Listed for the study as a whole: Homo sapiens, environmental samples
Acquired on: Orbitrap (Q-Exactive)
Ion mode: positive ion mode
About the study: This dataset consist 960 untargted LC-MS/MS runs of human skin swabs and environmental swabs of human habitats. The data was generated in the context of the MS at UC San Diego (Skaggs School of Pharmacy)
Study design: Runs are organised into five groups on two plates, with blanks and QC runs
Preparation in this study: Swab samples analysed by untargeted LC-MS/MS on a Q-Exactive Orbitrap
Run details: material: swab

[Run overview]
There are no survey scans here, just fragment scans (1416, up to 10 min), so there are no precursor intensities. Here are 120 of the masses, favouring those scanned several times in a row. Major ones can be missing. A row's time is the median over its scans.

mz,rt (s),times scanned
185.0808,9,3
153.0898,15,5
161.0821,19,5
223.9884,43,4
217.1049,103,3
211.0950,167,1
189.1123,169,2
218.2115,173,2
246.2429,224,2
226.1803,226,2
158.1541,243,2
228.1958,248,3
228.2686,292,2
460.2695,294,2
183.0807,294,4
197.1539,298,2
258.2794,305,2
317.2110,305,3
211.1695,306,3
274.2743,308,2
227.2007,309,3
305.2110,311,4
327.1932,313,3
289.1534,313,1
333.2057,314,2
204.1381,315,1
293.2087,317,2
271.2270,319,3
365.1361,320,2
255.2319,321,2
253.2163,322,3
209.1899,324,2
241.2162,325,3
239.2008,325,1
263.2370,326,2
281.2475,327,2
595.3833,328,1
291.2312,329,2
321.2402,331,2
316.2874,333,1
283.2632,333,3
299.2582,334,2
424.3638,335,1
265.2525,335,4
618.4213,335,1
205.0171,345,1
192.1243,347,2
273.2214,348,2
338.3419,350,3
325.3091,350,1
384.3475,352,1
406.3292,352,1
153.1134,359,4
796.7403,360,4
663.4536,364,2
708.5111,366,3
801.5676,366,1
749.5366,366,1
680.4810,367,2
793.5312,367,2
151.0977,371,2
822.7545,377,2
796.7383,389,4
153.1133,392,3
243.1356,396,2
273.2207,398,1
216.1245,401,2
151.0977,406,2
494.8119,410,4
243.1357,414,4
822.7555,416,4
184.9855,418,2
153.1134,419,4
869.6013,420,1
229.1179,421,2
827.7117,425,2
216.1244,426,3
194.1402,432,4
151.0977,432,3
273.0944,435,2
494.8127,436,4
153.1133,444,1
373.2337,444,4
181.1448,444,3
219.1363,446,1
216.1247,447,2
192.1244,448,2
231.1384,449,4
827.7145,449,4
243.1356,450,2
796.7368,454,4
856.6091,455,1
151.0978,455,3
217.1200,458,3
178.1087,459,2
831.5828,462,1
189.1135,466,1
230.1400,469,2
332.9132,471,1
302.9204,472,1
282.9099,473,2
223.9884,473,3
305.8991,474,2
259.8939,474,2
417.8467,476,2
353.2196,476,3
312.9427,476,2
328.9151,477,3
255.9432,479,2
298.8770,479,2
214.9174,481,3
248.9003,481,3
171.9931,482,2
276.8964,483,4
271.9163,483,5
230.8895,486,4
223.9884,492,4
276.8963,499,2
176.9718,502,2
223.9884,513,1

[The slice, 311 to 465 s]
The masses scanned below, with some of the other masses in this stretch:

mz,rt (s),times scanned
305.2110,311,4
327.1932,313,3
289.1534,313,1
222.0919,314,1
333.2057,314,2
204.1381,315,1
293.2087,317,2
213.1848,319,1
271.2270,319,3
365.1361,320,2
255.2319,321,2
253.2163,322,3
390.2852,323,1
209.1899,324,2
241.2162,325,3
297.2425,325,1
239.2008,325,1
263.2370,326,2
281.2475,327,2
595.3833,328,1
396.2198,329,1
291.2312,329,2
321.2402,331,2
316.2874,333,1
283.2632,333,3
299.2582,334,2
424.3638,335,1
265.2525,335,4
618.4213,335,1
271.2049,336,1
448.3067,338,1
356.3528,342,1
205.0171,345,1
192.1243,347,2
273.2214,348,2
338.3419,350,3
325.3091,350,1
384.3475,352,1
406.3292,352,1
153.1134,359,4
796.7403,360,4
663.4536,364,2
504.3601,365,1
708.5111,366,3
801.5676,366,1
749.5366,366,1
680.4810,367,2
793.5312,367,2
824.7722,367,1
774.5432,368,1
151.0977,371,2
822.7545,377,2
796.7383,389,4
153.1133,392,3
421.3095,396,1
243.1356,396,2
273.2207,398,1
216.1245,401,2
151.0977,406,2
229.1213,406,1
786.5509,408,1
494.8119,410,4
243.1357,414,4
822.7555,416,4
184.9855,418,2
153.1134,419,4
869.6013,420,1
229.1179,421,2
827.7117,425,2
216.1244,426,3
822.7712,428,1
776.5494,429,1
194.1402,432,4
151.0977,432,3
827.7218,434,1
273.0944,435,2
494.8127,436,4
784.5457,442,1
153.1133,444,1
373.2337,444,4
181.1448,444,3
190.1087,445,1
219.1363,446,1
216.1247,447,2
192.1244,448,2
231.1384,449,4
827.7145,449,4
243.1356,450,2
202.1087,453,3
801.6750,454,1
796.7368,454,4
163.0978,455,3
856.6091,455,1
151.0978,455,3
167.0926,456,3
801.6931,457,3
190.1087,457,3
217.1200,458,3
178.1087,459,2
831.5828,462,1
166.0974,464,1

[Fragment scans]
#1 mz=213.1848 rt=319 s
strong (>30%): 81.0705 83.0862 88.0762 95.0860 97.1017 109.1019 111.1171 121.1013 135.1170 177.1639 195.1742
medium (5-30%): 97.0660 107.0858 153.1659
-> Mass differences fit H2O to 195.1742, 2 H2O to 177.1639. Assigned product ions: 195.1742 C13H23O+, 177.1639 C13H21+, 111.1171 C8H15+, 97.1017 C7H13+, 95.0860 C7H11+, 83.0862 C6H11+. [M+H]+ of C13H24O2; a weak lead is delta-Tridecalactone, CCCCCCCCC1CCCC(=O)O1 or something close to it. (p = 0.59) Class: Lactones.

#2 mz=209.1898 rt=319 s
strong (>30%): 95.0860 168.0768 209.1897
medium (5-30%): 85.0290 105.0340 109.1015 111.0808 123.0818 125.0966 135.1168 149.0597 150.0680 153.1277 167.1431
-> Mass differences fit C3H6 to 167.1431, C4H8 to 153.1277. Assigned product ions: 111.0808 C7H11O+, 109.1015 C8H13+, 95.0860 C7H11+. The ion is C14H25O+. (p = 0.99)

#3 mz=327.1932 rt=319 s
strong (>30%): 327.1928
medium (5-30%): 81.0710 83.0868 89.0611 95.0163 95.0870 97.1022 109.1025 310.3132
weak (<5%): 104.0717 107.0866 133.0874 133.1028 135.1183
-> The ion is C19H28NaO3+. Another ion of the same compound would help confirm this.

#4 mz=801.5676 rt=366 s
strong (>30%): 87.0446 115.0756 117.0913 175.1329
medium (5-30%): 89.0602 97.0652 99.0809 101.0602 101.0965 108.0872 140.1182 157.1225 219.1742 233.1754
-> Low-mass fragments fit 117.0913 C6H13O2+, 115.0756 C6H11O2+, 101.0602 C5H9O2+, 99.0809 C6H11O+, 87.0446 C4H7O2+.

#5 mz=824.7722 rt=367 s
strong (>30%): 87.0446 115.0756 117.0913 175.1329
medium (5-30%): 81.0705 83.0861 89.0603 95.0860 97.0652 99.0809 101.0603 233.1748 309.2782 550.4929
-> Low-mass fragments fit 117.0913 C6H13O2+, 115.0756 C6H11O2+, 99.0809 C6H11O+, 89.0603 C4H9O2+, 87.0446 C4H7O2+. Commonly read as 89.0603 (polyethylene glycol unit), though other structures fit.

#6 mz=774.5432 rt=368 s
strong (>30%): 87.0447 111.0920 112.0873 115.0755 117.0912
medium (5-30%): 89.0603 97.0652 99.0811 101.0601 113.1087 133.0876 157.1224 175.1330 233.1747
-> Low-mass fragments fit 117.0912 C6H13O2+, 115.0755 C6H11O2+, 112.0873 C5H10N3+, 111.0920 C6H11N2+, 87.0447 C4H7O2+.

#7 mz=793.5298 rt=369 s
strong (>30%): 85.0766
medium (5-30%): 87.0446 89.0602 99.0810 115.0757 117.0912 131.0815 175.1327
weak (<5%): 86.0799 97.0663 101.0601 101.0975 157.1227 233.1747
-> Best ion formula, uncertain: C41H77O14+. Another ion of the same compound would help confirm this. Much of the strong signal is not assigned to this ion.

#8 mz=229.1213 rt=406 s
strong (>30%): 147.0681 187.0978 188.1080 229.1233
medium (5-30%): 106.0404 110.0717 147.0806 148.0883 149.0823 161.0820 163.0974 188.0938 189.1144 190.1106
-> Low-mass fragments fit 149.0823 C7H9N4+, 147.0806 C10H11O+, 110.0717 C5H8N3+, 106.0404 C5H4N3+.

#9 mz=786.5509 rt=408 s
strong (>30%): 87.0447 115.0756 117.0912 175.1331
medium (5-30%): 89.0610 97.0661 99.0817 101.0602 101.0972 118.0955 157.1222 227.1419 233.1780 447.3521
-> Low-mass fragments fit 117.0912 C6H13O2+, 115.0756 C6H11O2+, 101.0602 C5H9O2+, 87.0447 C4H7O2+.

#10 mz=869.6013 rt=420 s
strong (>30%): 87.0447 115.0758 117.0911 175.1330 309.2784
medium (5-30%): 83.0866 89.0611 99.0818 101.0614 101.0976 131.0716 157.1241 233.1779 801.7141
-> Low-mass fragments fit 117.0911 C6H13O2+, 115.0758 C6H11O2+, 87.0447 C4H7O2+.

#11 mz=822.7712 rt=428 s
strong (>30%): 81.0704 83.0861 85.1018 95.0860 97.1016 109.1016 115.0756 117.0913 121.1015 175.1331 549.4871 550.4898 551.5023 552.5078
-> Low-mass fragments fit 117.0913 C6H13O2+, 115.0756 C6H11O2+, 95.0860 C7H11+, 83.0861 C6H11+, 81.0704 C6H9+.

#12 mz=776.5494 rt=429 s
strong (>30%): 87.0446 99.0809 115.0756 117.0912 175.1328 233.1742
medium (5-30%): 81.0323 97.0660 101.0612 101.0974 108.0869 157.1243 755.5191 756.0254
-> Low-mass fragments fit 117.0912 C6H13O2+, 115.0756 C6H11O2+, 99.0809 C6H11O+, 87.0446 C4H7O2+.

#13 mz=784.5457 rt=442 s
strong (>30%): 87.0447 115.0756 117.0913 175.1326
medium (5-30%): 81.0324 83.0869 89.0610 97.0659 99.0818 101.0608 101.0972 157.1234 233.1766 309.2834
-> Low-mass fragments fit 117.0913 C6H13O2+, 115.0756 C6H11O2+, 87.0447 C4H7O2+.

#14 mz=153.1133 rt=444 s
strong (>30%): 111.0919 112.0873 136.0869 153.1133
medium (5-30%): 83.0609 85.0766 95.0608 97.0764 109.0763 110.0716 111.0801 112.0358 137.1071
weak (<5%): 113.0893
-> Assigned ions: 136.0869 C7H10N3+, 112.0873 C5H10N3+, 111.0919 C6H11N2+, 95.0608 C5H7N2+. The ion is C7H13N4+. (p = 1.00)

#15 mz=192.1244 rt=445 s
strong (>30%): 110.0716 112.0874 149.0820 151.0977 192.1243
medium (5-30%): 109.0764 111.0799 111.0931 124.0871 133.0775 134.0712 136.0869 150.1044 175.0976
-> Assigned product ions: 151.0977 C7H11N4+, 149.0820 C7H9N4+, 112.0874 C5H10N3+, 110.0716 C5H8N3+. The ion is C9H14N5+. (p = 0.96)

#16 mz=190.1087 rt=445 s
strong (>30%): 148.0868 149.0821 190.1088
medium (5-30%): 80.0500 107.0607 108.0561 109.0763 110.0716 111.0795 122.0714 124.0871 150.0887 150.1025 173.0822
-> Fragments: 149.0821 C7H9N4+, 148.0868 C8H10N3+, 107.0607 C6H7N2+. The ion is C9H12N5+. (p = 0.97)

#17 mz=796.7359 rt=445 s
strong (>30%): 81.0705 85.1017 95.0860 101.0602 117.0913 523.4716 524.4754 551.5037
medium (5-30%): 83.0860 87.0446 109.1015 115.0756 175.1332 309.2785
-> Peaks explained: 551.5037 C35H67O4+, 117.0913 C6H13O2+, 95.0860 C7H11+. [M+NH4]+ of TG 46:0, C49H94O6 (rule-based lipid annotation).

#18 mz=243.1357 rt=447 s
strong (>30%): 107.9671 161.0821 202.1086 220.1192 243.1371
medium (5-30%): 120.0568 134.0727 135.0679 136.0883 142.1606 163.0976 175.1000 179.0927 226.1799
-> The ion is C12H15N6+. Another ion of the same compound would help confirm this. (p = 0.97)

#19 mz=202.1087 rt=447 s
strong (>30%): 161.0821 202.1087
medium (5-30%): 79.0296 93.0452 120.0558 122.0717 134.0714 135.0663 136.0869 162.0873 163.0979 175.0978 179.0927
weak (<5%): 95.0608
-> The ion is C10H12N5+. (p = 0.99)

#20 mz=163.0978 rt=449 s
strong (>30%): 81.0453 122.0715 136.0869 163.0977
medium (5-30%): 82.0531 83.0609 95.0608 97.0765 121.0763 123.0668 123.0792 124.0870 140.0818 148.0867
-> Assigned product ions: 136.0869 C7H10N3+, 122.0715 C6H8N3+. The ion is C8H11N4+. (p = 1.00)

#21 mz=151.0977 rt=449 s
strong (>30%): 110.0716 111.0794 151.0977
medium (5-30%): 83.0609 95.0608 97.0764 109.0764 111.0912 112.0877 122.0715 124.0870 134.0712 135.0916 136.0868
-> Peaks explained: 112.0877 C5H10N3+, 111.0912 C6H11N2+, 110.0716 C5H8N3+, 109.0764 C6H9N2+. The ion is C7H11N4+. (p = 0.99)

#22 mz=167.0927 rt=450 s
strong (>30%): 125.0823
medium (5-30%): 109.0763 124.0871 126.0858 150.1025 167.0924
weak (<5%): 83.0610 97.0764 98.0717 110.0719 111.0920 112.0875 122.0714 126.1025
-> Assigned ions: 125.0823 C5H9N4+, 124.0871 C6H10N3+. Ion C7H11N4O+, likely [M+H]+ of C7H10N4O; structure open. (p = 0.94). Class: Organonitrogen compounds.
Chance of each structure for C7H10N4O [M+H]+:
CC(=O)Nc1nc(C)nc(C)n1 (in silico) (0.06)
CC(=O)Nc1nnc(C)c(C)n1 (in silico) (0.05)
N-[6-(methylamino)pyrimidin-4-yl]acetamide, CNc1cc(NC(C)=O)ncn1 (0.04)
not listed (0.85)

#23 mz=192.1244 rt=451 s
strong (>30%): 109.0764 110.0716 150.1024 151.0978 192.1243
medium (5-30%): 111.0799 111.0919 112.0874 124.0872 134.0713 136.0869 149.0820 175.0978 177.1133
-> Peaks explained: 151.0978 C7H11N4+, 110.0716 C5H8N3+. The ion is C9H14N5+. (p = 0.96)

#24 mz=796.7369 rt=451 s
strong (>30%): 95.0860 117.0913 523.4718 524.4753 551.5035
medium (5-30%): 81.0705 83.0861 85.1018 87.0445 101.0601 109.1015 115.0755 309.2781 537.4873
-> triacylglycerol; TG 46:0; C49H94O6; [M+NH4]+.

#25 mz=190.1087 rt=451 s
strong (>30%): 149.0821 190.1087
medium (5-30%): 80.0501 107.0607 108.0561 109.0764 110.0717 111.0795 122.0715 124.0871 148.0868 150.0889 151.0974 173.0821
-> Assigned ions: 149.0821 C7H9N4+, 148.0868 C8H10N3+. The ion is C9H12N5+. (p = 0.97)

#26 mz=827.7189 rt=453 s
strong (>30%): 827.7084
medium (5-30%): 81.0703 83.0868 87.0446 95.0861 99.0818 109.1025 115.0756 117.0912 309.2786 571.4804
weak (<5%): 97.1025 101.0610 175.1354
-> Low-mass fragments fit 117.0912 C6H13O2+, 115.0756 C6H11O2+, 95.0861 C7H11+, 87.0446 C4H7O2+, 81.0703 C6H9+.

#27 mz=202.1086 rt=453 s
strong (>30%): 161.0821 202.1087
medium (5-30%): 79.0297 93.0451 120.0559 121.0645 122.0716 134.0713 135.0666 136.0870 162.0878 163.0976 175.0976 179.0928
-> Assigned product ions: 161.0821 C8H9N4+, 136.0870 C7H10N3+, 135.0666 C6H7N4+, 134.0713 C7H8N3+, 120.0559 C6H6N3+, 93.0451 C5H5N2+. The ion is C10H12N5+. (p = 0.99)

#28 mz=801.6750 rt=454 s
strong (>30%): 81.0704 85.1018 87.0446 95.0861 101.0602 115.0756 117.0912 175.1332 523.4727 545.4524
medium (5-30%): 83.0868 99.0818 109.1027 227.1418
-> Low-mass fragments fit 117.0912 C6H13O2+, 115.0756 C6H11O2+, 101.0602 C5H9O2+, 95.0861 C7H11+, 87.0446 C4H7O2+.

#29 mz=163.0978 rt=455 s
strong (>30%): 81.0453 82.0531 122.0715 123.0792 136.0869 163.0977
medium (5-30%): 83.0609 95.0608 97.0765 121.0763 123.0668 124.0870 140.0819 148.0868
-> Assigned product ions: 136.0869 C7H10N3+, 122.0715 C6H8N3+, 81.0453 C4H5N2+. The ion is C8H11N4+. (p = 1.00)

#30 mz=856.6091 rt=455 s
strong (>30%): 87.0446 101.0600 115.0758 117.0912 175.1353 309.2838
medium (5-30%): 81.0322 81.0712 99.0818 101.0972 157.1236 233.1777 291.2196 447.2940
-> Low-mass fragments fit 117.0912 C6H13O2+, 115.0758 C6H11O2+, 101.0600 C5H9O2+, 87.0446 C4H7O2+.

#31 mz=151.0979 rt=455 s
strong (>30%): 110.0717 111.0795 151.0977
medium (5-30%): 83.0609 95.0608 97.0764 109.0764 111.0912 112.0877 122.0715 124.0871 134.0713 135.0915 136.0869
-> The ion is C7H11N4+. (p = 0.99)

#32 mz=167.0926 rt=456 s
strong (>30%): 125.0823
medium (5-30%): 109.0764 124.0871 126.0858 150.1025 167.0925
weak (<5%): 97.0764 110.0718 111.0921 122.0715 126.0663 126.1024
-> Fragment formulas: 125.0823 C5H9N4+, 124.0871 C6H10N3+, 109.0764 C6H9N2+. Ion C7H11N4O+, likely [M+H]+ of C7H10N4O; structure open. (p = 0.95). Class: Organonitrogen compounds.
Chance of each structure for C7H10N4O [M+H]+:
CC(=O)Nc1nc(C)nc(C)n1 (in silico) (0.06)
CC(=O)Nc1nnc(C)c(C)n1 (in silico) (0.05)
N-[6-(methylamino)pyrimidin-4-yl]acetamide, CNc1cc(NC(C)=O)ncn1 (0.04)
not listed (0.85)

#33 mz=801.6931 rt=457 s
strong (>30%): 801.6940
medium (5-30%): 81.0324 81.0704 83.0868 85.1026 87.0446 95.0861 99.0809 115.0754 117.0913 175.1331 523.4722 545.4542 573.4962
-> Elutes with scan 17, and together they fit one molecule, C49H94O6, as [M+NH4]+ there and [M+Na]+ here. So this ion is probably C49H94NaO6+.

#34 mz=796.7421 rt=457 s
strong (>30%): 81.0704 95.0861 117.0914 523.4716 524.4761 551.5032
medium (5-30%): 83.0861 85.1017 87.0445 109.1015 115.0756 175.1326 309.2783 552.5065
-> Assigned product ions: 117.0914 C6H13O2+, 95.0861 C7H11+, 81.0704 C6H9+. [M+NH4]+ of TG 46:0, C49H94O6 (rule-based lipid annotation).

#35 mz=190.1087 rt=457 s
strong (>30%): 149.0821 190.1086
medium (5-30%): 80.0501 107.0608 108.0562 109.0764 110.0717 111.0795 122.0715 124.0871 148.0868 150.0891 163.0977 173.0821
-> Assigned product ions: 149.0821 C7H9N4+, 148.0868 C8H10N3+, 110.0717 C5H8N3+, 107.0608 C6H7N2+. The ion is C9H12N5+. (p = 0.97)

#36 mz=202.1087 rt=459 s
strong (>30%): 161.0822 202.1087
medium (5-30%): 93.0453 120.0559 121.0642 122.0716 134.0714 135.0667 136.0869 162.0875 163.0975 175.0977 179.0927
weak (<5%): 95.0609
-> Assigned ions: 161.0822 C8H9N4+, 134.0714 C7H8N3+, 120.0559 C6H6N3+. The ion is C10H12N5+. (p = 0.99)

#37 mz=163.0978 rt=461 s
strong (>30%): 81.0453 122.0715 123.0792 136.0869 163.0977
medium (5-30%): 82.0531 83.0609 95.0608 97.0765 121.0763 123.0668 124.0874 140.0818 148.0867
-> Fragments: 136.0869 C7H10N3+, 122.0715 C6H8N3+, 81.0453 C4H5N2+. The ion is C8H11N4+. (p = 1.00)

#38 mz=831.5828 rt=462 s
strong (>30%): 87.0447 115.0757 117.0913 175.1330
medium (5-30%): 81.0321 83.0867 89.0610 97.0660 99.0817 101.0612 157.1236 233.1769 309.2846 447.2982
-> Low-mass fragments fit 117.0913 C6H13O2+, 115.0757 C6H11O2+, 87.0447 C4H7O2+.

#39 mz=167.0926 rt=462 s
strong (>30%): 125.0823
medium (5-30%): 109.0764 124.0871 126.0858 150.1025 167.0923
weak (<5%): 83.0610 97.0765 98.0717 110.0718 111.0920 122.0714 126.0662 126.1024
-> Fragment formulas: 125.0823 C5H9N4+, 124.0871 C6H10N3+. Ion C7H11N4O+, likely [M+H]+ of C7H10N4O; structure open. (p = 0.95). Class: Organonitrogen compounds.
Chance of each structure for C7H10N4O [M+H]+:
CC(=O)Nc1nc(C)nc(C)n1 (in silico) (0.06)
CC(=O)Nc1nnc(C)c(C)n1 (in silico) (0.05)
N-[6-(methylamino)pyrimidin-4-yl]acetamide, CNc1cc(NC(C)=O)ncn1 (0.04)
not listed (0.85)

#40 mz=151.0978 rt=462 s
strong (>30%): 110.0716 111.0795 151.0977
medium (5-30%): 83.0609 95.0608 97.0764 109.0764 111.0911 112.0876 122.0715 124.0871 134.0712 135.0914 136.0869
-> Peaks explained: 112.0876 C5H10N3+, 111.0911 C6H11N2+, 110.0716 C5H8N3+, 109.0764 C6H9N2+. The ion is C7H11N4+. (p = 0.99)

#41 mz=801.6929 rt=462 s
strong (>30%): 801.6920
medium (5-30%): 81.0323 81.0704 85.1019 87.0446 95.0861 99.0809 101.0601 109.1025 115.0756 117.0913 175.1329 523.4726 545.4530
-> This mass peaks at the same time as that of scan 17, and the two masses fit one molecule, C49H94O6, as [M+NH4]+ there and [M+Na]+ here. That would make the ion C49H94NaO6+.

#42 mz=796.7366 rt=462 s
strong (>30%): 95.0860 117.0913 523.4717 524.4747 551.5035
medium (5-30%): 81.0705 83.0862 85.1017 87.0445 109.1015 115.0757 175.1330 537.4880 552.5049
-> Fragments: 551.5035 C35H67O4+, 95.0860 C7H11+. Level 3: TG 46:0 | C49H94O6 | [M+NH4]+.

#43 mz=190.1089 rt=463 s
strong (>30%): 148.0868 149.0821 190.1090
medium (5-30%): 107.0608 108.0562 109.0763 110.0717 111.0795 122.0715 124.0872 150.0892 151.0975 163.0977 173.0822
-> Assigned product ions: 149.0821 C7H9N4+, 148.0868 C8H10N3+, 110.0717 C5H8N3+. The ion is C9H12N5+. (p = 0.97)

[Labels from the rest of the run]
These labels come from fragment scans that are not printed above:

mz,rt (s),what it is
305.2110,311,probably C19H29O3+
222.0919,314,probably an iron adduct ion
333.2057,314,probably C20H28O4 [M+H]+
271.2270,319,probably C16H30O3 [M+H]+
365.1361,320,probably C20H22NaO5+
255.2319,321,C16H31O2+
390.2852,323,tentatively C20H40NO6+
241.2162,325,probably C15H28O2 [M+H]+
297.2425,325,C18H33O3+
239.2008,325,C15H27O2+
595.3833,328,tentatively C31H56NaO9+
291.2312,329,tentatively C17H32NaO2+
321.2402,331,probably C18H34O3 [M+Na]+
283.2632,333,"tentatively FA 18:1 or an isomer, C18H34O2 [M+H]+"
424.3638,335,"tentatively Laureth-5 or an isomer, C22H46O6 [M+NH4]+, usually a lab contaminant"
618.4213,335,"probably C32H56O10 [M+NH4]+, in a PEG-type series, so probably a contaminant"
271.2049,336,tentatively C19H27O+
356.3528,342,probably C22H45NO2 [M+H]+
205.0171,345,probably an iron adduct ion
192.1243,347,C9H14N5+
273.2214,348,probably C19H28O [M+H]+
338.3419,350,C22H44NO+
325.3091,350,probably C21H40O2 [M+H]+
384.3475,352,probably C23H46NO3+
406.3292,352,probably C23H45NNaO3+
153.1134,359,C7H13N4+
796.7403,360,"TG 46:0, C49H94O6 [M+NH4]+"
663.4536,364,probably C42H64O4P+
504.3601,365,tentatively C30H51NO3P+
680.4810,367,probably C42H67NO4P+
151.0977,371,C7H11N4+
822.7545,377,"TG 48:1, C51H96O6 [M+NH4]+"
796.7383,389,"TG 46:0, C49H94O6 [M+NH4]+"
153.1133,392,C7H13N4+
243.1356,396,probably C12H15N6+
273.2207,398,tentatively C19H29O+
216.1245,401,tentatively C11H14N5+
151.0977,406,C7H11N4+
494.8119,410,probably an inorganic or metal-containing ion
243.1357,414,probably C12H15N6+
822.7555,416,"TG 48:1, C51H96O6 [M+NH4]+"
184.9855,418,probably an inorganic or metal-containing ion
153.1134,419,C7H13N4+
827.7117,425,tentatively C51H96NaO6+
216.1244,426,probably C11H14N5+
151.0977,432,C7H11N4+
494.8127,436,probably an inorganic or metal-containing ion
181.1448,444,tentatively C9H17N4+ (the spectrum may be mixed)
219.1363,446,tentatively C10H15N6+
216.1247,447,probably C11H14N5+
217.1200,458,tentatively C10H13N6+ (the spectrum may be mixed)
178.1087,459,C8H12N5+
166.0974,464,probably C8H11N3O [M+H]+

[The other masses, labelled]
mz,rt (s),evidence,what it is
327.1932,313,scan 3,probably C19H28NaO3+
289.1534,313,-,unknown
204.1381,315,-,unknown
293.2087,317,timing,probably [M+Na]+ of the molecule that gives 271.2270 (C16H30O3)
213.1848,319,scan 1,"tentatively delta-Tridecalactone or an isomer, C13H24O2 [M+H]+"
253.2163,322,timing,probably [M+H-H2O]+ of the molecule that gives 271.2270 (C16H30O3)
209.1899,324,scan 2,C14H25O+
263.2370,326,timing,probably [M+H-2H2O]+ of the molecule that gives 321.2402 (C18H34O3)
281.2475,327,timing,probably [M+H-H2O]+ of the molecule that gives 321.2402 (C18H34O3)
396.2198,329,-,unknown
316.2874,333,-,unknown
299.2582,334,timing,probably [M+H]+ of the molecule that gives 321.2402 (C18H34O3)
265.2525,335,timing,probably [M+H-H2O]+ of the molecule that gives 283.2632 (tentatively FA 18:1 or an isomer)
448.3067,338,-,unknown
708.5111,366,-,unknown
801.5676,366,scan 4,unknown
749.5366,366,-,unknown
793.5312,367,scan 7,tentatively C41H77O14+ (the spectrum may be mixed)
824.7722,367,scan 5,unknown
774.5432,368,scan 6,unknown
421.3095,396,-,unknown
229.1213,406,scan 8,unknown
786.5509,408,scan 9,unknown
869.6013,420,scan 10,unknown
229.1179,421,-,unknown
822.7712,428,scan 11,unknown
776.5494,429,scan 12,unknown
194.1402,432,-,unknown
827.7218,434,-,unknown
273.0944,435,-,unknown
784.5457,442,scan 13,unknown
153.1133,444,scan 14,C7H13N4+
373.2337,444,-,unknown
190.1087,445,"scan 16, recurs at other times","C9H12N5+ (perhaps background, or a peak's tail)"
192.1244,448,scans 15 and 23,C9H14N5+
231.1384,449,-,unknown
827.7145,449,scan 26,unknown
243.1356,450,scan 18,probably C12H15N6+
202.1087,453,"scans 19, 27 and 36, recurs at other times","C10H12N5+ (perhaps background, or a peak's tail)"
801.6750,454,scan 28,unknown
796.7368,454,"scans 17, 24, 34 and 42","TG 46:0, C49H94O6 [M+NH4]+"
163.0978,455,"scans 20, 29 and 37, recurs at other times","C8H11N4+ (perhaps background, or a peak's tail)"
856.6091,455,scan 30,unknown
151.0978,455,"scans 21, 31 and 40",C7H11N4+
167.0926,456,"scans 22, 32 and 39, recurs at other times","probably C7H10N4O [M+H]+ (perhaps background, or a peak's tail)"
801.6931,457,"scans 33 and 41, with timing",probably [M+Na]+ of the molecule that gives 796.7368 (TG 46:0)
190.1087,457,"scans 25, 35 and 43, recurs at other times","C9H12N5+ (perhaps background, or a peak's tail)"
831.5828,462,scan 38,unknown

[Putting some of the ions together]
- At 319 s, 3 masses probably come from one molecule, C16H30O3: 271.2270 [M+H]+, 293.2087 [M+Na]+ and 253.2163 [M+H-H2O]+.
- At 331 s, 4 masses probably come from one molecule, C18H34O3: 321.2402 [M+Na]+, 299.2582 [M+H]+, 281.2475 [M+H-H2O]+ and 263.2370 [M+H-2H2O]+.
- At 333 s, 2 masses probably come from one molecule, tentatively FA 18:1 or an isomer (C18H34O2): 283.2632 [M+H]+ and 265.2525 [M+H-H2O]+.
- At 454 s, 2 masses probably come from one molecule, TG 46:0 (C49H94O6): 796.7368 [M+NH4]+ and 801.6931 [M+Na]+.